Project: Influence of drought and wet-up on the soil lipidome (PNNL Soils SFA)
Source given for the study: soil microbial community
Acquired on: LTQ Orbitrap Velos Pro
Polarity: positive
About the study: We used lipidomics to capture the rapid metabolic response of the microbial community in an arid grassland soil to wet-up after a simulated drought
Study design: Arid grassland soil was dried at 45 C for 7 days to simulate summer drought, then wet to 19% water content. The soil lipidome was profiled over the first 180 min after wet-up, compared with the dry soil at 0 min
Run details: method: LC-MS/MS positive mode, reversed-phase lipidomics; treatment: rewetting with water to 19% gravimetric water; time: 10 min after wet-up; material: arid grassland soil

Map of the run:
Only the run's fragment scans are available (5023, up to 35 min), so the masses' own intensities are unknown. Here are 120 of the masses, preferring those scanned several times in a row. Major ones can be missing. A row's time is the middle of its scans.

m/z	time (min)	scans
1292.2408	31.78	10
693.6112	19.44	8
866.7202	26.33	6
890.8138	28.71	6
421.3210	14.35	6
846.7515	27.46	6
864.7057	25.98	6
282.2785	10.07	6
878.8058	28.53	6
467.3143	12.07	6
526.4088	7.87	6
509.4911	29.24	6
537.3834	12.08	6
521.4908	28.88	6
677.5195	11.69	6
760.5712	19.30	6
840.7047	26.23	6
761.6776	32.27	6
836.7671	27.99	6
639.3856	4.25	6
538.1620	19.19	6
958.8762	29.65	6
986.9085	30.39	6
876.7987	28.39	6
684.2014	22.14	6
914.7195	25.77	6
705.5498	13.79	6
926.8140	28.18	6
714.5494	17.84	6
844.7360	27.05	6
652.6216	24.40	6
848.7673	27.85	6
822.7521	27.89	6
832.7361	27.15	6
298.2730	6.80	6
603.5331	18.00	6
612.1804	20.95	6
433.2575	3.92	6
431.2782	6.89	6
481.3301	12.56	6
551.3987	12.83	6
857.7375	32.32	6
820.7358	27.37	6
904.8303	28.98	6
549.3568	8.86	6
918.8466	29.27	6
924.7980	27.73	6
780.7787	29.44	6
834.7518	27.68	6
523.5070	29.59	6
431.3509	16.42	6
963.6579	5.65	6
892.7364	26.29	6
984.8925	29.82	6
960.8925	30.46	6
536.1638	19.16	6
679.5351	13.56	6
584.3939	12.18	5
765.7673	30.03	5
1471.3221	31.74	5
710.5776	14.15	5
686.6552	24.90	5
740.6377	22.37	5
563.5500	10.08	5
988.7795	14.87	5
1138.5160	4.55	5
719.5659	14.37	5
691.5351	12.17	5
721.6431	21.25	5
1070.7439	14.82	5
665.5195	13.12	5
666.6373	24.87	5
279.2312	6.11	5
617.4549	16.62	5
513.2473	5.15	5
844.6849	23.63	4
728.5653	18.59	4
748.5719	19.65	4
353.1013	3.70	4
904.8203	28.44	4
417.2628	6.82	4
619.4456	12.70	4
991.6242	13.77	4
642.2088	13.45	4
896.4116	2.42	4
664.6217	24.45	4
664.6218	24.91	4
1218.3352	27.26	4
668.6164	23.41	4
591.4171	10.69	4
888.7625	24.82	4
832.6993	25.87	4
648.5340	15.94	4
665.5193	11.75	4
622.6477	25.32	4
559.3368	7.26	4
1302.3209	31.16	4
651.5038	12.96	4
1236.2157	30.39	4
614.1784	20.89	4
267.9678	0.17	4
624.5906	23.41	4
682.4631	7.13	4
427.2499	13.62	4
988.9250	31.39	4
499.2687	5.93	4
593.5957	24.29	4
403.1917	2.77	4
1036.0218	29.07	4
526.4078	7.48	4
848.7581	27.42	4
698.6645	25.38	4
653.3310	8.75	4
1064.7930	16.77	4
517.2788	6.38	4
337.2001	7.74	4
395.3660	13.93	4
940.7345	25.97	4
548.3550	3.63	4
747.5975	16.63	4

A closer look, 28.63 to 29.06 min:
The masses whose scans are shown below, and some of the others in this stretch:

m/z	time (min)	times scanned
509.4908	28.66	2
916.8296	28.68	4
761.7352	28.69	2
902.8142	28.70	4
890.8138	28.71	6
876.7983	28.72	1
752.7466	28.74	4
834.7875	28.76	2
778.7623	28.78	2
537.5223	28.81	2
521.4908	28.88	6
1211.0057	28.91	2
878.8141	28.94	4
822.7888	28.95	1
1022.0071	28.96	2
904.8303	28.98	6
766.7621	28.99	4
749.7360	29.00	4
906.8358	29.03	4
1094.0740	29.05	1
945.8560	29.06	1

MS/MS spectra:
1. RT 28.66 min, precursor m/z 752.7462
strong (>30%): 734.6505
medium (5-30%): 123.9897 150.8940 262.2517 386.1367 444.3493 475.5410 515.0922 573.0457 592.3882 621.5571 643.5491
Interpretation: Ion formula probably C48H98NO4+. This scan alone may not settle the call.

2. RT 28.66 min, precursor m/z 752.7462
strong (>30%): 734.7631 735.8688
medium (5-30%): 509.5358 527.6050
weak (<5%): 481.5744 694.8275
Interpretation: Ion formula probably C48H98NO4+. This scan alone may not settle the call.

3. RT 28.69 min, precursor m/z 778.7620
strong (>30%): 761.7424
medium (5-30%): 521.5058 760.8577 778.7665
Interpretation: Ion formula probably C50H100NO4+. This scan alone may not settle the call.

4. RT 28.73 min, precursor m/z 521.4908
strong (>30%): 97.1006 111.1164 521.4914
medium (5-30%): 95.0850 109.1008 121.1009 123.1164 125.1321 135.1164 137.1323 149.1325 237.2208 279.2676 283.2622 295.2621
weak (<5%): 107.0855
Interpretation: By mass alone: 123.1164 C9H15+, 111.1164 C8H15+, 109.1008 C8H13+, 97.1006 C7H13+, 95.0850 C7H11+. Tentative formulas, best first: C34H65O3+ 0.87. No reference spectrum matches.

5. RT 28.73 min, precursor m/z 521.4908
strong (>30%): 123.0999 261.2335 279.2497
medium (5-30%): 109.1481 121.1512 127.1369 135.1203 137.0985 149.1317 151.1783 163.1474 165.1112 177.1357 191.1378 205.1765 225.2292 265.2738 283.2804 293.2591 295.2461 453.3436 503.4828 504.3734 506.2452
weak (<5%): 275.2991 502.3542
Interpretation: By mass alone: 163.1474 C12H19+, 149.1317 C11H17+. Formula: undetermined. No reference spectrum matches.

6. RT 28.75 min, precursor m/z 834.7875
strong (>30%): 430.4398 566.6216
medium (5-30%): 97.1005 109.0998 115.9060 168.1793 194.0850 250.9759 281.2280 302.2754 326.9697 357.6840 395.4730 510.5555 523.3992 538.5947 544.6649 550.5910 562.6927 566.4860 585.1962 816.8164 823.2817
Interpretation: Ion formula probably C53H104NO5+.

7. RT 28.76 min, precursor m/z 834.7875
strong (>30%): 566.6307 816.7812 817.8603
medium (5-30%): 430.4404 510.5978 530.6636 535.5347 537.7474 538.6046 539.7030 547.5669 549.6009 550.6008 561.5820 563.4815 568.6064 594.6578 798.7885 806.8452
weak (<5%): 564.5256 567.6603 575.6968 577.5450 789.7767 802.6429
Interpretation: C53H104NO5+; most likely C53H103NO5 as [M+H]+. No structure assigned. Likely class: Fatty Acyls.
Chance of each structure for C53H103NO5 [M+H]+:
  CCCCCCC=CCCCCCCCC(=O)OCCCCCCCCCCCCCCCCCCCCCC(=O)NC(CO)C(O)CCCCCCCCCCCC (0.04)
  CCCCCCCCCCCCCCCCC(=O)OCCCCCCCCC=CCCCCCCCCCC(=O)NC(CO)C(O)CCCCCCCCCCCCC (0.04)
  CCCCCCC=CCCCCCCCC(=O)OCCCCCCCCCCCCCCCCCCCCCCC(=O)NC(CO)C(O)CCCCCCCCCCC (0.03)
  CCCCCCCCCCCCCCCCC(=O)OCCCCCCCCCC=CCCCCCCCC(=O)NC(CO)C(O)CCCCCCCCCCCCCC (0.03)
  other (0.86)

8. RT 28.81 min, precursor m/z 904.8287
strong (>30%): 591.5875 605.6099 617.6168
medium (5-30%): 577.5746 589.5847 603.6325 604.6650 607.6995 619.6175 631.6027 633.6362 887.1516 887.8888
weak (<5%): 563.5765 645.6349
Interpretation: Ion formula probably C57H110NO6+.

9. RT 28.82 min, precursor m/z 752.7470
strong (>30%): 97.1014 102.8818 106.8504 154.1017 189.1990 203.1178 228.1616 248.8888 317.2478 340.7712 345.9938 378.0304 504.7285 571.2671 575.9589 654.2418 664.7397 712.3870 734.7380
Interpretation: Mass differences fit H2O to 734.7380. Probably Cer 48:0;O3, C48H97NO4, as [M+H]+.

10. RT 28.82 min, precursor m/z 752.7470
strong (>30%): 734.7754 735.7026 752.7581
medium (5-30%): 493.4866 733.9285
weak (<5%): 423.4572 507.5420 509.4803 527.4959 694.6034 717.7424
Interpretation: Ion formula probably C48H98NO4+. This scan alone may not settle the call.

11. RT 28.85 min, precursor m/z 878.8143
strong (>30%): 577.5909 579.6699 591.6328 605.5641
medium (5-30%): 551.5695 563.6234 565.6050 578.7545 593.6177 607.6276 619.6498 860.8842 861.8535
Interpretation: Ion formula probably C55H108NO6+.

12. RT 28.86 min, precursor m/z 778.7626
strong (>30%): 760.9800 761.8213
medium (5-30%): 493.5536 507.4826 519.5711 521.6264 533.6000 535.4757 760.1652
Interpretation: Ion formula probably C50H100NO4+. This scan alone may not settle the call. Much of the strong signal is not assigned to this ion.

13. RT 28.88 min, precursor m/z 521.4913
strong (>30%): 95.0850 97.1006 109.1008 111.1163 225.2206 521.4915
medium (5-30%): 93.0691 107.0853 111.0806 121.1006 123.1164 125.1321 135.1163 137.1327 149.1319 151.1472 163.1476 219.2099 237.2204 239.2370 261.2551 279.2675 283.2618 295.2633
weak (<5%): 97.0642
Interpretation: By mass alone: 123.1164 C9H15+, 111.1163 C8H15+, 109.1008 C8H13+, 97.1006 C7H13+, 95.0850 C7H11+. Tentative formulas, best first: C34H65O3+ 0.89. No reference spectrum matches.

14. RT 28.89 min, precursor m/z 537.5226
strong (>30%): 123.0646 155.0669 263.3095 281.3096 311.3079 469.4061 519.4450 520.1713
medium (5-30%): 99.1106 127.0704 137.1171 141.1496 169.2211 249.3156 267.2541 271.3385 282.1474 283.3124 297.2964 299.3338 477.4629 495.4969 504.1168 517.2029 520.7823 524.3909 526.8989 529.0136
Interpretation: Ion formula probably C35H69O3+. This scan alone may not settle the call.

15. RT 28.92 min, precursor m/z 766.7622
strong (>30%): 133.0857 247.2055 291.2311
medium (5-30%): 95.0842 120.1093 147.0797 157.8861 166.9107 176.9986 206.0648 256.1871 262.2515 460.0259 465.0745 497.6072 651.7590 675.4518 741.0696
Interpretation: Fragments: 291.2311 C19H31O2+, 262.2515 C18H32N+, 247.2055 C17H27O+, 147.0797 C10H11O+. Ion formula probably C49H100NO4+.

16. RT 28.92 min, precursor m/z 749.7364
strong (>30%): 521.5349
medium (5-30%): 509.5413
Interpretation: Ion formula probably C49H97O4+. Much of the strong signal is not assigned to this ion.

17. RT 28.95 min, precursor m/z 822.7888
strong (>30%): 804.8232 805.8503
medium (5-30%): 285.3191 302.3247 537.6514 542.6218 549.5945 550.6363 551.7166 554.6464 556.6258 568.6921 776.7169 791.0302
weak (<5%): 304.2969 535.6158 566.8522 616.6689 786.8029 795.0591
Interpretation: Ion formula probably C52H104NO5+. This scan alone may not settle the call.

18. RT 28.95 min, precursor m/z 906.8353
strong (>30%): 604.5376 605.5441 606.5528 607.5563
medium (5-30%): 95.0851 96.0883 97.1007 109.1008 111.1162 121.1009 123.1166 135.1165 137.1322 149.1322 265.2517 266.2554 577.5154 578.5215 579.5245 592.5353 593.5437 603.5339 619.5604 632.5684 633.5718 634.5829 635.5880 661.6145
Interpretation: Ion formula probably C57H110NO6+. The selected precursor is its M+2 isotope peak.

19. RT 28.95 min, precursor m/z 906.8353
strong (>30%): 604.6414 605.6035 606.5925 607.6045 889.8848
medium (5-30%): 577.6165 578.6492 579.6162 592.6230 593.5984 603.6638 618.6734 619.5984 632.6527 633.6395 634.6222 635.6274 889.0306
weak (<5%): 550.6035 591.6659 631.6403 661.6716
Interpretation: Ion formula C57H110NO6+; adduct and structure open. The selected precursor is its M+2 isotope peak.

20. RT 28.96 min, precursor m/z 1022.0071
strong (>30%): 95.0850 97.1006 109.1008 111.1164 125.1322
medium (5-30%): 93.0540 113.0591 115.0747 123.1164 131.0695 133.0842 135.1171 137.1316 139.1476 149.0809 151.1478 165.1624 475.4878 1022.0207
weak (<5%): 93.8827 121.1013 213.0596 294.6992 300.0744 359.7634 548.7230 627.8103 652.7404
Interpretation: Fragment formulas: 111.1164 C8H15+, 109.1008 C8H13+, 97.1006 C7H13+, 95.0850 C7H11+. Tentatively CC1CCCCCCCCCCCCOCC(CO)OCCCCCCCCCCCCC(C)CCC(C)CCCCCCCCCCCCOCC(CO)OCCCCCCCCCCCCC(C)CC1 (C66H132O6, [M+H]+).
Chance of each structure for C66H132O6 [M+H]+:
  CC1CCCCCCCCCCCCOCC(CO)OCCCCCCCCCCCCC(C)CCC(C)CCCCCCCCCCCCOCC(CO)OCCCCCCCCCCCCC(C)CC1 (0.52)
  other (0.48)

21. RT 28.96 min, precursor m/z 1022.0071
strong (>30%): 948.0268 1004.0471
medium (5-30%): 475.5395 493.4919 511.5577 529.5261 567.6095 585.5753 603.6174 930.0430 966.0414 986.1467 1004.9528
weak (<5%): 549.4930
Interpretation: Ion formula probably C66H133O6+. This scan alone may not settle the call. Much of the strong signal is not assigned to this ion.

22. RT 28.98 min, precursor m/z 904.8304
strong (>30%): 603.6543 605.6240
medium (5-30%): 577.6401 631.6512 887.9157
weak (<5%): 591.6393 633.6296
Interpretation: C57H110NO6+; most likely C57H106O6 as [M+NH4]+. No structure assigned. This scan alone may not settle the call.

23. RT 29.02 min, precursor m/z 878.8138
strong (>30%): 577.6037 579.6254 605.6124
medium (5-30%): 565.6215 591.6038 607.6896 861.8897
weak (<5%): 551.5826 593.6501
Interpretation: Ion formula probably C55H108NO6+. This scan alone may not settle the call.

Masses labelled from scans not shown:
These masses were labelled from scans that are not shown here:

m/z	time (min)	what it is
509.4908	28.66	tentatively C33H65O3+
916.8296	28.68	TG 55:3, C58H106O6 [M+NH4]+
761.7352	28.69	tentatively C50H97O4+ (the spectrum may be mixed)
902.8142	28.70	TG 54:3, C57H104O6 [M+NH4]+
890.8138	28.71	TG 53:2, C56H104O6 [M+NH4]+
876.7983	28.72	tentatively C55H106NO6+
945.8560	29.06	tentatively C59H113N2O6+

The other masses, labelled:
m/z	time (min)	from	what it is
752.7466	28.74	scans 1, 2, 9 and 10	likely Cer 48:0;O3, C48H97NO4 [M+H]+
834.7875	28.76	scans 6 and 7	probably C53H103NO5 [M+H]+
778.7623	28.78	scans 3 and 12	tentatively C50H100NO4+
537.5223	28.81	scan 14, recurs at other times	tentatively C35H69O3+ (perhaps background, or a peak's tail)
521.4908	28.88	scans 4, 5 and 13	unknown
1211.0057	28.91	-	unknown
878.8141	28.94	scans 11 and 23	tentatively C55H108NO6+
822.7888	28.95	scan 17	tentatively C52H104NO5+
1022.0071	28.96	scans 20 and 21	tentatively CC1CCCCCCCCCCCCOCC(CO)OCCCCCCCCCCCCC(C)CCC(C)CCCCCCCCCCCCOCC(CO)OCCCCCCCCCCCCC(C)CC1, C66H132O6 [M+H]+
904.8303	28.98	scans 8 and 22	probably C57H106O6 [M+NH4]+
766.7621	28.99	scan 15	tentatively C49H100NO4+
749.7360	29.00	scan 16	tentatively C49H97O4+ (the spectrum may be mixed)
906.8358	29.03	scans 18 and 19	perhaps an isotope peak of C57H110NO6+
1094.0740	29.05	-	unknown